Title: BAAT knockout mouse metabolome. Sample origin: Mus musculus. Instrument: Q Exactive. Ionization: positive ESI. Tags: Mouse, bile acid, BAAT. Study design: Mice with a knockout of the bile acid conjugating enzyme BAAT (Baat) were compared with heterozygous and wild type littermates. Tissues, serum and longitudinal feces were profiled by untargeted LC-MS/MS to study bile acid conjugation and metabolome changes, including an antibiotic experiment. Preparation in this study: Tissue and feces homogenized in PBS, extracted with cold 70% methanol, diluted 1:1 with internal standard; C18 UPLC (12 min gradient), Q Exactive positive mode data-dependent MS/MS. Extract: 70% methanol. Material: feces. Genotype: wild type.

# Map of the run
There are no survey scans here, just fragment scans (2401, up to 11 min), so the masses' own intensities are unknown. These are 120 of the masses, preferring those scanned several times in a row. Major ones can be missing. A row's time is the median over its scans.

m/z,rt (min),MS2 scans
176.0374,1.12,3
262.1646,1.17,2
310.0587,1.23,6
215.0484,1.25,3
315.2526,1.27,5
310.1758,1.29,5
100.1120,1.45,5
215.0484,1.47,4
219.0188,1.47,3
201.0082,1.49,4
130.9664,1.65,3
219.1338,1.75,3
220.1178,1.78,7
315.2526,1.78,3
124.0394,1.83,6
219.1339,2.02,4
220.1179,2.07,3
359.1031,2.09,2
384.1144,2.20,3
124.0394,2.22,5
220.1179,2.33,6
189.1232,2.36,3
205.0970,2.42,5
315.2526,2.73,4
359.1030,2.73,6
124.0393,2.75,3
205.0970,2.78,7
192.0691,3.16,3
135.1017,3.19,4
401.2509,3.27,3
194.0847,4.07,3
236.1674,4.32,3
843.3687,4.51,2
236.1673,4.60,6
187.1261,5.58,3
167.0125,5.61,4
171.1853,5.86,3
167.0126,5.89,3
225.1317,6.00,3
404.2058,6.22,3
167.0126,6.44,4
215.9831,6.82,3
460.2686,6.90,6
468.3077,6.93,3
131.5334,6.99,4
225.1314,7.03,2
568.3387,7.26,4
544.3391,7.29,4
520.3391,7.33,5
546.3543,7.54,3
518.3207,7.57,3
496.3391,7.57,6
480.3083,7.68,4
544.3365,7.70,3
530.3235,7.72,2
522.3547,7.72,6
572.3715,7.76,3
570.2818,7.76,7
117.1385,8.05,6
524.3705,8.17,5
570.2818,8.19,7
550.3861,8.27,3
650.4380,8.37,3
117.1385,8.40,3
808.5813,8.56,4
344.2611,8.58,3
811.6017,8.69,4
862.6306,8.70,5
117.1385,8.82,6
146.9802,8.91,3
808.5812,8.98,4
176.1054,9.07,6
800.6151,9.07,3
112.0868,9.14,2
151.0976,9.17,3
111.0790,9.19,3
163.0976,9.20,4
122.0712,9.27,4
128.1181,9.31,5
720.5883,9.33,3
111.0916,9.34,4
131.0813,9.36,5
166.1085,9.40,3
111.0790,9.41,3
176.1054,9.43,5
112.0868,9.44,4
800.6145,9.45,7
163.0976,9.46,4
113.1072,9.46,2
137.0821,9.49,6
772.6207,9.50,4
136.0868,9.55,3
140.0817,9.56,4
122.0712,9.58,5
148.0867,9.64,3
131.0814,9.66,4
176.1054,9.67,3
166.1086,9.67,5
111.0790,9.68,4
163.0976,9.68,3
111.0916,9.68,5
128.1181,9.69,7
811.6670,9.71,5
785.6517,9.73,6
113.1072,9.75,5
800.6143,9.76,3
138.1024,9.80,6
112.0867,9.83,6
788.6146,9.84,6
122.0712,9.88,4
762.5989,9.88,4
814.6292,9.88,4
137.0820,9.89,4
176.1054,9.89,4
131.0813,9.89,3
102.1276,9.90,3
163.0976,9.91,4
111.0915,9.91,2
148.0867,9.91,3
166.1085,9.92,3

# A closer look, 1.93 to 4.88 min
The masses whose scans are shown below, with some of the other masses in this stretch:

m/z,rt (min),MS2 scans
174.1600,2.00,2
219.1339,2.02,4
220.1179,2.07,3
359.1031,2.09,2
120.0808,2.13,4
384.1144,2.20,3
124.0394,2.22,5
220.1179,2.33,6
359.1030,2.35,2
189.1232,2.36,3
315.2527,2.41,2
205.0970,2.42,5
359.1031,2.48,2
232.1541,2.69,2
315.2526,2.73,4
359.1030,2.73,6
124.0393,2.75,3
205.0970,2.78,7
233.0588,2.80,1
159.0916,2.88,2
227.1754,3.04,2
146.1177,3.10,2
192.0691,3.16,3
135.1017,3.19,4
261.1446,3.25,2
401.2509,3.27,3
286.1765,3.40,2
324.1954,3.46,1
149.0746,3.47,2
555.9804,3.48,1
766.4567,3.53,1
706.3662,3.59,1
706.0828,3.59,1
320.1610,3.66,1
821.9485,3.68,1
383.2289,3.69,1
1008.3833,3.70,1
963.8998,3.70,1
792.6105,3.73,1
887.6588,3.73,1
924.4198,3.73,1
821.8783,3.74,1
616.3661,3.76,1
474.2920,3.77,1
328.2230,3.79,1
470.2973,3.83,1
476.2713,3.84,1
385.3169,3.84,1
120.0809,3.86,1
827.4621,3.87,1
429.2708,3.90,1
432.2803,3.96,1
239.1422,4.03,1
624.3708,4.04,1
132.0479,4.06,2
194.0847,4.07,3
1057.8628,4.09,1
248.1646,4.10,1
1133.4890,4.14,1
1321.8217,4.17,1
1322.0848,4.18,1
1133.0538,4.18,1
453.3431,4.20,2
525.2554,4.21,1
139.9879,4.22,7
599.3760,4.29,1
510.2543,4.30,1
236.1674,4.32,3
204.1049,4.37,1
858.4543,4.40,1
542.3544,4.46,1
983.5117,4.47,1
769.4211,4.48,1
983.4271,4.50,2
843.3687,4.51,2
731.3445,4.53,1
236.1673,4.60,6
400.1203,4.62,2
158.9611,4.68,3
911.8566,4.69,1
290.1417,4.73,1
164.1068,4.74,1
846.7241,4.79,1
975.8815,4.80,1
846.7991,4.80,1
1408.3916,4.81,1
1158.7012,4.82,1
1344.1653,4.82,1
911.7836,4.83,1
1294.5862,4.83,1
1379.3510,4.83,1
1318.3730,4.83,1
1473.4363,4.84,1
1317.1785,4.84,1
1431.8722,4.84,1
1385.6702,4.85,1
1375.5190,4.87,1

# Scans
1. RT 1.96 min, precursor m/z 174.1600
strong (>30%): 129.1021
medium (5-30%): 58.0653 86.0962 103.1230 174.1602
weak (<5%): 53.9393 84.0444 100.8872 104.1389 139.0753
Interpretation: Ion formula C8H20N3O+; adduct and structure open.
Structure candidates for C8H19N3O [M+H]+, most likely first: 0.20 1-[3-(dimethylamino)propyl]-3-ethylurea, CCNC(=O)NCCCN(C)C; 0.80 none of these
Annotated peaks: 58.0653: C3H8N+ (C5H12N2O lost); 86.0962: C5H12N+ (C3H8N2O lost); 103.1230: C5H15N2+ (C3H5NO lost); 129.1021: C6H13N2O+ (C2H7N lost); 174.1602: C8H20N3O+ (precursor)

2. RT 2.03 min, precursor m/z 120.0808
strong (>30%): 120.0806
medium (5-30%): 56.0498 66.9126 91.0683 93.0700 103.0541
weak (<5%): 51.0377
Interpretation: Ion formula C8H10N+; adduct and structure open.
Annotated peaks: 56.0498: C3H6N+ (C5H4 lost); 93.0700: C7H9+ (HCN lost); 103.0541: C8H7+ (NH3 lost); 120.0806: C8H10N+ (precursor)

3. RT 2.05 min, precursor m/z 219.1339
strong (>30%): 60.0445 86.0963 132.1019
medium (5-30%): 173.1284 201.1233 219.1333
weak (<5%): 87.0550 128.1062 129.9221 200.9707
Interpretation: Level 2: Serylleucine | C9H18N2O4 | [M+H]+ | CC(C)CC(NC(=O)C(N)CO)C(=O)O Regioisomers cannot be ruled out by MS2.
Annotated peaks: 60.0445: C2H6NO+ (C7H13NO3 lost); 86.0963: C5H12N+ (C4H7NO4 lost); 87.0550: C3H7N2O+ (C6H12O3 lost); 128.1062: C7H14NO+ (C2H5NO3 lost); 132.1019: C6H14NO2+ (C3H5NO2 lost); 173.1284: C8H17N2O2+ (CH2O2 lost); 201.1233: C9H17N2O3+ (H2O lost); 219.1333: C9H19N2O4+ (precursor)

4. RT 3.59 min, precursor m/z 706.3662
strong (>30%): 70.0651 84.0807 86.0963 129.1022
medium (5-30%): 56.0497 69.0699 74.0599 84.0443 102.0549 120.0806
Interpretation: Small ions: 129.1022 C6H13N2O+, 120.0806 C8H10N+, 102.0549 C4H8NO2+, 86.0963 C5H12N+, 84.0807 C5H10N+, 84.0443 C4H6NO+, 74.0599 C3H8NO+, 70.0651 C4H8N+, 69.0699 C5H9+, 56.0497 C3H6N+.

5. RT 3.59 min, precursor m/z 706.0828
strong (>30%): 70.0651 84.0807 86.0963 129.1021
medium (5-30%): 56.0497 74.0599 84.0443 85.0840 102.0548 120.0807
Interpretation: Small ions: 129.1021 C6H13N2O+, 120.0807 C8H10N+, 102.0548 C4H8NO2+, 86.0963 C5H12N+, 84.0807 C5H10N+, 84.0443 C4H6NO+, 74.0599 C3H8NO+, 70.0651 C4H8N+, 56.0497 C3H6N+.

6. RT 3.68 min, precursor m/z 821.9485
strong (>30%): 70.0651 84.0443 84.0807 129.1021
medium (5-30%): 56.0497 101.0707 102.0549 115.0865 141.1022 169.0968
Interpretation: Small ions: 169.0968 C8H13N2O2+, 141.1022 C7H13N2O+, 129.1021 C6H13N2O+, 115.0865 C5H11N2O+, 102.0549 C4H8NO2+, 101.0707 C4H9N2O+, 84.0807 C5H10N+, 84.0443 C4H6NO+, 70.0651 C4H8N+, 56.0497 C3H6N+.

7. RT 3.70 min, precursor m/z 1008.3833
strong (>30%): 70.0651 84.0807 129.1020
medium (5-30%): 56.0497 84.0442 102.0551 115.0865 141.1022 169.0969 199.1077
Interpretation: Small ions: 169.0969 C8H13N2O2+, 141.1022 C7H13N2O+, 129.1020 C6H13N2O+, 115.0865 C5H11N2O+, 102.0551 C4H8NO2+, 84.0807 C5H10N+, 84.0442 C4H6NO+, 70.0651 C4H8N+, 56.0497 C3H6N+.

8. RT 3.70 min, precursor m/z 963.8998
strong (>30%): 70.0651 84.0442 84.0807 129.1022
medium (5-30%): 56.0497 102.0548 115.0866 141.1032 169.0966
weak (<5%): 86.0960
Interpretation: Small ions: 129.1022 C6H13N2O+, 115.0866 C5H11N2O+, 102.0548 C4H8NO2+, 84.0807 C5H10N+, 84.0442 C4H6NO+, 70.0651 C4H8N+, 56.0497 C3H6N+.

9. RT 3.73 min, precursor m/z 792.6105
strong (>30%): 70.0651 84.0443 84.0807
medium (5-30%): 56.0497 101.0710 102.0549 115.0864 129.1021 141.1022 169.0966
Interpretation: Small ions: 169.0966 C8H13N2O2+, 141.1022 C7H13N2O+, 129.1021 C6H13N2O+, 115.0864 C5H11N2O+, 102.0549 C4H8NO2+, 101.0710 C4H9N2O+, 84.0807 C5H10N+, 84.0443 C4H6NO+, 70.0651 C4H8N+, 56.0497 C3H6N+.

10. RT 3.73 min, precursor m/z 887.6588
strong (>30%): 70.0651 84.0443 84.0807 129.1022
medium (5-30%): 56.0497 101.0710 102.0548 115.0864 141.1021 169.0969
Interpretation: Small ions: 169.0969 C8H13N2O2+, 141.1021 C7H13N2O+, 129.1022 C6H13N2O+, 115.0864 C5H11N2O+, 102.0548 C4H8NO2+, 101.0710 C4H9N2O+, 84.0807 C5H10N+, 84.0443 C4H6NO+, 70.0651 C4H8N+, 56.0497 C3H6N+.

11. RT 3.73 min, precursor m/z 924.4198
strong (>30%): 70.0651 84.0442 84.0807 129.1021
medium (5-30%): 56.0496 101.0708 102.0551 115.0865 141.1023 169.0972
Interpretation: Small ions: 169.0972 C8H13N2O2+, 141.1023 C7H13N2O+, 129.1021 C6H13N2O+, 115.0865 C5H11N2O+, 102.0551 C4H8NO2+, 101.0708 C4H9N2O+, 84.0807 C5H10N+, 84.0442 C4H6NO+, 70.0651 C4H8N+, 56.0496 C3H6N+.

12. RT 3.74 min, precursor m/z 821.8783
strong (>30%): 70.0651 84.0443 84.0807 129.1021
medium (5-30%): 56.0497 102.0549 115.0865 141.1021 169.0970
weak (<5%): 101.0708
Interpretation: Small ions: 169.0970 C8H13N2O2+, 141.1021 C7H13N2O+, 129.1021 C6H13N2O+, 115.0865 C5H11N2O+, 102.0549 C4H8NO2+, 84.0807 C5H10N+, 84.0443 C4H6NO+, 70.0651 C4H8N+, 56.0497 C3H6N+.

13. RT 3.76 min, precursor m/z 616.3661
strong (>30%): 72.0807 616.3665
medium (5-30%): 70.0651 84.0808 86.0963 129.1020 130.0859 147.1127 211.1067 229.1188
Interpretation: Best ion formula, uncertain: C27H50N7O9+. This ion alone may not settle the call.
Annotated peaks: 70.0651: C4H8N+; 72.0807: C4H10N+; 84.0808: C5H10N+; 86.0963: C5H12N+; 129.1020: C6H13N2O+; 130.0859: C6H12NO2+; 147.1127: C6H15N2O2+; 211.1067: C10H15N2O3+; 616.3665: C27H50N7O9+ (precursor)

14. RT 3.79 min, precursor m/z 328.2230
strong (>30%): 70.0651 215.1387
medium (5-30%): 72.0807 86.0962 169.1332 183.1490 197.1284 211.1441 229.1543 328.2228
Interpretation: Likely formula C16H29N3O4 ([M+H]+, ion C16H30N3O4+).
Structure candidates for C16H29N3O4 [M+H]+, most likely first: 0.28 Ile-Pro-Val, CCC(C)C(N)C(=O)N1CCCC1C(=O)NC(C(=O)O)C(C)C; 0.10 Leu-Pro-Val, CC(C)CC(N)C(=O)N1CCCC1C(=O)NC(C(=O)O)C(C)C; 0.03 CCC(C)C(NC(=O)C1CCCN1C(=O)C(N)C(C)C)C(=O)O; 0.59 none of these
Annotated peaks: 70.0651: C4H8N+; 72.0807: C4H10N+; 86.0962: C5H12N+; 169.1332: C9H17N2O+ (C7H13NO3 lost); 183.1490: C10H19N2O+ (C6H11NO3 lost); 197.1284: C10H17N2O2+ (C6H13NO2 lost); 211.1441: C11H19N2O2+ (C5H11NO2 lost); 215.1387: C10H19N2O3+ (C6H11NO lost); 229.1543: C11H21N2O3+ (C5H9NO lost); 328.2228: C16H30N3O4+ (precursor)

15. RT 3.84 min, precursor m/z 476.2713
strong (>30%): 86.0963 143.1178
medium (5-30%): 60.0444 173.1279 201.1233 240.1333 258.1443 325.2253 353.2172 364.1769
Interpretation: Likely formula C20H37N5O8 ([M+H]+, ion C20H38N5O8+).
Annotated peaks: 60.0444: C2H6NO+; 86.0963: C5H12N+; 143.1178: C7H15N2O+; 173.1279: C8H17N2O2+; 201.1233: C9H17N2O3+; 240.1333: C11H18N3O3+; 258.1443: C11H20N3O4+

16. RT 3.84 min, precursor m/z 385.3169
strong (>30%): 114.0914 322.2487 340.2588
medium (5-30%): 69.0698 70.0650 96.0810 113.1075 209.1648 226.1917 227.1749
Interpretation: Losses from the precursor: C2H7N to 340.2588. Tentative formulas, best first: C20H41N4O3+ 0.78. Top candidate: [M+H]+ of C20H40N4O3. Under C20H41N4O3+: fragments: 340.2588 C18H34N3O3+, 322.2487 C18H32N3O2+, 227.1749 C12H23N2O2+, 226.1917 C12H24N3O+, 209.1648 C12H21N2O+, 114.0914 C6H12NO+, 113.1075 C6H13N2+, 96.0810 C6H10N+, 70.0650 C4H8N+, 69.0698 C5H9+.

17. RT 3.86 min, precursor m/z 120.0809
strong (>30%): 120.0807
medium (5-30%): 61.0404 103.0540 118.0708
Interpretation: Best ion formula, uncertain: C8H10N+.
Annotated peaks: 103.0540: C8H7+ (NH3 lost); 120.0807: C8H10N+ (precursor)

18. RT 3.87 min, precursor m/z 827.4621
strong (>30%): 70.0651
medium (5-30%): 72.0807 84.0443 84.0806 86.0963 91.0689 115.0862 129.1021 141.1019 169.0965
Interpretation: Best ion formula, uncertain: C36H63N10O12+.
Annotated peaks: 70.0651: C4H8N+; 72.0807: C4H10N+; 84.0443: C4H6NO+; 84.0806: C5H10N+; 86.0963: C5H12N+; 115.0862: C5H11N2O+; 129.1021: C6H13N2O+; 141.1019: C7H13N2O+; 169.0965: C8H13N2O2+

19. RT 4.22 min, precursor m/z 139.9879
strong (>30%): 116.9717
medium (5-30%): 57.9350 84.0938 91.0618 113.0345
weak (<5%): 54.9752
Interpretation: Reads as inorganic or metal-containing ion.

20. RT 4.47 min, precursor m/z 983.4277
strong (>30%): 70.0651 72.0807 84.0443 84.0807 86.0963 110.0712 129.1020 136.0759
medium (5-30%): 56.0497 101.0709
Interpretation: Small ions: 136.0759 C8H10NO+, 129.1020 C6H13N2O+, 110.0712 C5H8N3+, 101.0709 C4H9N2O+, 86.0963 C5H12N+, 84.0807 C5H10N+, 84.0443 C4H6NO+, 72.0807 C4H10N+, 70.0651 C4H8N+, 56.0497 C3H6N+.

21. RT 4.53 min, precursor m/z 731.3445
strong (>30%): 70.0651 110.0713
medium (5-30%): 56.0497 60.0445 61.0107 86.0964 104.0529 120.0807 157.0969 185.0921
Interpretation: Small ions: 157.0969 C7H13N2O2+, 120.0807 C8H10N+, 110.0713 C5H8N3+, 86.0964 C5H12N+, 70.0651 C4H8N+, 60.0445 C2H6NO+, 56.0497 C3H6N+.

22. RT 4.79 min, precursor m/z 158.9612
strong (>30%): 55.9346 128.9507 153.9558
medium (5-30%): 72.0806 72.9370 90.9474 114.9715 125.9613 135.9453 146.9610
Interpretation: Reads as inorganic or metal-containing ion.

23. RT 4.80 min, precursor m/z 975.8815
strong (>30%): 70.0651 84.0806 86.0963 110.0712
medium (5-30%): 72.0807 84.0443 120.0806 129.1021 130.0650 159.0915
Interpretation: Small ions: 159.0915 C10H11N2+, 130.0650 C9H8N+, 129.1021 C6H13N2O+, 120.0806 C8H10N+, 110.0712 C5H8N3+, 86.0963 C5H12N+, 84.0806 C5H10N+, 84.0443 C4H6NO+, 72.0807 C4H10N+, 70.0651 C4H8N+.

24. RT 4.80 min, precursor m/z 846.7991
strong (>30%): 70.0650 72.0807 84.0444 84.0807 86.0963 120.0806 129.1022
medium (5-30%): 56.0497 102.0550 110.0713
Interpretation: Small ions: 129.1022 C6H13N2O+, 120.0806 C8H10N+, 110.0713 C5H8N3+, 102.0550 C4H8NO2+, 86.0963 C5H12N+, 84.0807 C5H10N+, 84.0444 C4H6NO+, 72.0807 C4H10N+, 70.0650 C4H8N+, 56.0497 C3H6N+.

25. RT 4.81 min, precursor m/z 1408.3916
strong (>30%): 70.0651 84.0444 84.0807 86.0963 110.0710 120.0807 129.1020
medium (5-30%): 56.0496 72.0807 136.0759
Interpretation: Small ions: 136.0759 C8H10NO+, 129.1020 C6H13N2O+, 120.0807 C8H10N+, 110.0710 C5H8N3+, 86.0963 C5H12N+, 84.0807 C5H10N+, 84.0444 C4H6NO+, 72.0807 C4H10N+, 70.0651 C4H8N+, 56.0496 C3H6N+.

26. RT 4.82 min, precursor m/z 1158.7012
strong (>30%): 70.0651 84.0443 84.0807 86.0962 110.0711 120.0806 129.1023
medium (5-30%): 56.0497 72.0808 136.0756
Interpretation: Small ions: 136.0756 C8H10NO+, 129.1023 C6H13N2O+, 120.0806 C8H10N+, 110.0711 C5H8N3+, 86.0962 C5H12N+, 84.0807 C5H10N+, 84.0443 C4H6NO+, 72.0808 C4H10N+, 70.0651 C4H8N+, 56.0497 C3H6N+.

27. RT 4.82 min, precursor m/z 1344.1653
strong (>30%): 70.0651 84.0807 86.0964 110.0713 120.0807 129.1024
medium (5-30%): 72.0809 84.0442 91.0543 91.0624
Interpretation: Small ions: 129.1024 C6H13N2O+, 120.0807 C8H10N+, 110.0713 C5H8N3+, 91.0543 C7H7+, 86.0964 C5H12N+, 84.0807 C5H10N+, 84.0442 C4H6NO+, 72.0809 C4H10N+, 70.0651 C4H8N+.

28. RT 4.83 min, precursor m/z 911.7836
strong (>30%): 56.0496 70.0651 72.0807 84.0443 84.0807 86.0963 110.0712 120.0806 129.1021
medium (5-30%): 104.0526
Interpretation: Small ions: 129.1021 C6H13N2O+, 120.0806 C8H10N+, 110.0712 C5H8N3+, 86.0963 C5H12N+, 84.0807 C5H10N+, 84.0443 C4H6NO+, 72.0807 C4H10N+, 70.0651 C4H8N+, 56.0496 C3H6N+.

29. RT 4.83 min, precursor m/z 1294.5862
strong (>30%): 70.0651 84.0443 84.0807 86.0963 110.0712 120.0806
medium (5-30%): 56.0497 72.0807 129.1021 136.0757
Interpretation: Small ions: 136.0757 C8H10NO+, 129.1021 C6H13N2O+, 120.0806 C8H10N+, 110.0712 C5H8N3+, 86.0963 C5H12N+, 84.0807 C5H10N+, 84.0443 C4H6NO+, 72.0807 C4H10N+, 70.0651 C4H8N+, 56.0497 C3H6N+.

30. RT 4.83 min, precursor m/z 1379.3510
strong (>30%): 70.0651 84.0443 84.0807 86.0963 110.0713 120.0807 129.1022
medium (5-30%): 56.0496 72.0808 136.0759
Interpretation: Small ions: 136.0759 C8H10NO+, 129.1022 C6H13N2O+, 120.0807 C8H10N+, 110.0713 C5H8N3+, 86.0963 C5H12N+, 84.0807 C5H10N+, 84.0443 C4H6NO+, 72.0808 C4H10N+, 70.0651 C4H8N+, 56.0496 C3H6N+.

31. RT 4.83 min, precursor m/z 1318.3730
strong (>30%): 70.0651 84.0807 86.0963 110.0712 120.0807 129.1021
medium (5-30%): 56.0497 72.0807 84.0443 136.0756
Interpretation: Small ions: 136.0756 C8H10NO+, 129.1021 C6H13N2O+, 120.0807 C8H10N+, 110.0712 C5H8N3+, 86.0963 C5H12N+, 84.0807 C5H10N+, 84.0443 C4H6NO+, 72.0807 C4H10N+, 70.0651 C4H8N+, 56.0497 C3H6N+.

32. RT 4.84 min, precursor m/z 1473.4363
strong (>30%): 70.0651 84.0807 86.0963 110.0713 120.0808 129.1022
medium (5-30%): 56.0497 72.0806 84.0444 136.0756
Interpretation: Small ions: 136.0756 C8H10NO+, 129.1022 C6H13N2O+, 120.0808 C8H10N+, 110.0713 C5H8N3+, 86.0963 C5H12N+, 84.0807 C5H10N+, 84.0444 C4H6NO+, 72.0806 C4H10N+, 70.0651 C4H8N+, 56.0497 C3H6N+.

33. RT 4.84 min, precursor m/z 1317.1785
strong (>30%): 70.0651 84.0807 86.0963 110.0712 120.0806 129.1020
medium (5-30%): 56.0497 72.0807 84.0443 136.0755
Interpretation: Small ions: 136.0755 C8H10NO+, 129.1020 C6H13N2O+, 120.0806 C8H10N+, 110.0712 C5H8N3+, 86.0963 C5H12N+, 84.0807 C5H10N+, 84.0443 C4H6NO+, 72.0807 C4H10N+, 70.0651 C4H8N+, 56.0497 C3H6N+.

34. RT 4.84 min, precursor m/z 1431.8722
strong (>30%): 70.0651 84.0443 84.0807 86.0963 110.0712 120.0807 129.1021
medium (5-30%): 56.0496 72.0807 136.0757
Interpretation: Small ions: 136.0757 C8H10NO+, 129.1021 C6H13N2O+, 120.0807 C8H10N+, 110.0712 C5H8N3+, 86.0963 C5H12N+, 84.0807 C5H10N+, 84.0443 C4H6NO+, 72.0807 C4H10N+, 70.0651 C4H8N+, 56.0496 C3H6N+.

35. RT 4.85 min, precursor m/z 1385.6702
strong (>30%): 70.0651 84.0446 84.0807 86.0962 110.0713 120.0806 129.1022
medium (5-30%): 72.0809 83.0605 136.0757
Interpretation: Small ions: 136.0757 C8H10NO+, 129.1022 C6H13N2O+, 120.0806 C8H10N+, 110.0713 C5H8N3+, 86.0962 C5H12N+, 84.0807 C5H10N+, 84.0446 C4H6NO+, 83.0605 C4H7N2+, 72.0809 C4H10N+, 70.0651 C4H8N+.

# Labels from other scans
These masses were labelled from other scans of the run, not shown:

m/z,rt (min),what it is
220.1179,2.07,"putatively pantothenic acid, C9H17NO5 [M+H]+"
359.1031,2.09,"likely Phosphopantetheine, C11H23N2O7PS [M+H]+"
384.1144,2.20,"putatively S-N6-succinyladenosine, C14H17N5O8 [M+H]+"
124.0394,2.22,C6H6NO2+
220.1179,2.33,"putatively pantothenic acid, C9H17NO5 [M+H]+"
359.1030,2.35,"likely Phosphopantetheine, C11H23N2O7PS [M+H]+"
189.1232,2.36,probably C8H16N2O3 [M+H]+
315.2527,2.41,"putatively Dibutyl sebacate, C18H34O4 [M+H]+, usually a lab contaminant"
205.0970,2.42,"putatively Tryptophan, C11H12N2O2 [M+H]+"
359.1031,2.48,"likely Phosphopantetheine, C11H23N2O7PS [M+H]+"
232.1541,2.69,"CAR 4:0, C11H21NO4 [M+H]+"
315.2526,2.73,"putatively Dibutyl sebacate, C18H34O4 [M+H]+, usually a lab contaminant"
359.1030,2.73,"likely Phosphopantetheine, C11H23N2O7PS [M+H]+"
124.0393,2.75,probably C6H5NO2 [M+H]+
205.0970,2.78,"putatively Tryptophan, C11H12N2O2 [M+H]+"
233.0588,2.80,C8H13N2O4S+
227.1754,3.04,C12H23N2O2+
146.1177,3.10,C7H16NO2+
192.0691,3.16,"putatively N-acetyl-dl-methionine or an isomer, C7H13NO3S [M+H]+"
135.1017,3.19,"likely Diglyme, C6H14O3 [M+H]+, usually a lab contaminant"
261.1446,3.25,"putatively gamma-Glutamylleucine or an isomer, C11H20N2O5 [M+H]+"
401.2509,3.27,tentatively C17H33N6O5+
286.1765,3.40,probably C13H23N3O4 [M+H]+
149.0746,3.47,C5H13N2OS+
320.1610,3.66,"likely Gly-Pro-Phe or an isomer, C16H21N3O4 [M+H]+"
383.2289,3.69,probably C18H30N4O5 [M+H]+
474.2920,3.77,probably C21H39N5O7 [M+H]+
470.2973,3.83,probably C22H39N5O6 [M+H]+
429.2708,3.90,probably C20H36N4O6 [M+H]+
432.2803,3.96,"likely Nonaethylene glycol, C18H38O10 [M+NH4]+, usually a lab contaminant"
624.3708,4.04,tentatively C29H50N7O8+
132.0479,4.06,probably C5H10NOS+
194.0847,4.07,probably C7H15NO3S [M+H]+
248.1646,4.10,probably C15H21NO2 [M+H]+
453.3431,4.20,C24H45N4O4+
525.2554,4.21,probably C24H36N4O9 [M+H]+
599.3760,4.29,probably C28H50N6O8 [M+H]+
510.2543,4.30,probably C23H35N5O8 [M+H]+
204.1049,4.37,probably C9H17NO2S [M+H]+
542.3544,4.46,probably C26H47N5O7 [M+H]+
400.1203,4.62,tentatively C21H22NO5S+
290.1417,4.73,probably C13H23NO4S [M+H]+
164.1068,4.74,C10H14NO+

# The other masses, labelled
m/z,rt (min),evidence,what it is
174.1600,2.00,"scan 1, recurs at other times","C8H20N3O+ (perhaps background, or a peak's tail)"
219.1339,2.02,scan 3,"putatively Serylleucine or an isomer, C9H18N2O4 [M+H]+"
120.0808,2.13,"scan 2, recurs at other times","C8H10N+ (perhaps background, or a peak's tail)"
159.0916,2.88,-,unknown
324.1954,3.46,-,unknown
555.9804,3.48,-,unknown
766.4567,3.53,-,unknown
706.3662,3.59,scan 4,unknown
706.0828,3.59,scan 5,unknown
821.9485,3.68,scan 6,unknown
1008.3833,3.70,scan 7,unknown
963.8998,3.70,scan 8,unknown
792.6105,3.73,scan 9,unknown
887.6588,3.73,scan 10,unknown
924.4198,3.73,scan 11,unknown
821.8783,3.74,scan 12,unknown
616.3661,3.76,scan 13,tentatively C27H50N7O9+
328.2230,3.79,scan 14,probably C16H29N3O4 [M+H]+
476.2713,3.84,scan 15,probably C20H37N5O8 [M+H]+
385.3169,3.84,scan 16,unknown
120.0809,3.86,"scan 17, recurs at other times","tentatively C8H10N+ (perhaps background, or a peak's tail)"
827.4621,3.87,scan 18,tentatively C36H63N10O12+
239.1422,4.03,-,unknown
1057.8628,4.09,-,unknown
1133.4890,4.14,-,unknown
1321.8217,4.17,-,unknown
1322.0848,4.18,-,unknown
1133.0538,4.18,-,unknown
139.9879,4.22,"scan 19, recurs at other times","probably an inorganic or metal-containing ion (perhaps background, or a peak's tail)"
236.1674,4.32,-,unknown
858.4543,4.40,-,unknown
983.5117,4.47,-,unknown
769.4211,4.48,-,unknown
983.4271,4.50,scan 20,unknown
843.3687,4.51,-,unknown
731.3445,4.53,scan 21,unknown
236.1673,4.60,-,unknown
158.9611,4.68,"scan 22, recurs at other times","probably an inorganic or metal-containing ion (perhaps background, or a peak's tail)"
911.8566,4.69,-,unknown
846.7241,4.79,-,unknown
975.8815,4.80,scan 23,unknown
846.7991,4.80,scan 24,unknown
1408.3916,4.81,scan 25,unknown
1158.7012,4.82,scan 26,unknown
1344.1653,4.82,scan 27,unknown
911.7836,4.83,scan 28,unknown
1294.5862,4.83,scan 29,unknown
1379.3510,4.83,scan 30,unknown
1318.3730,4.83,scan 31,unknown
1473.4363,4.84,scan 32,unknown
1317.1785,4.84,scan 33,unknown
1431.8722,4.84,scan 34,unknown
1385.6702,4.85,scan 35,unknown
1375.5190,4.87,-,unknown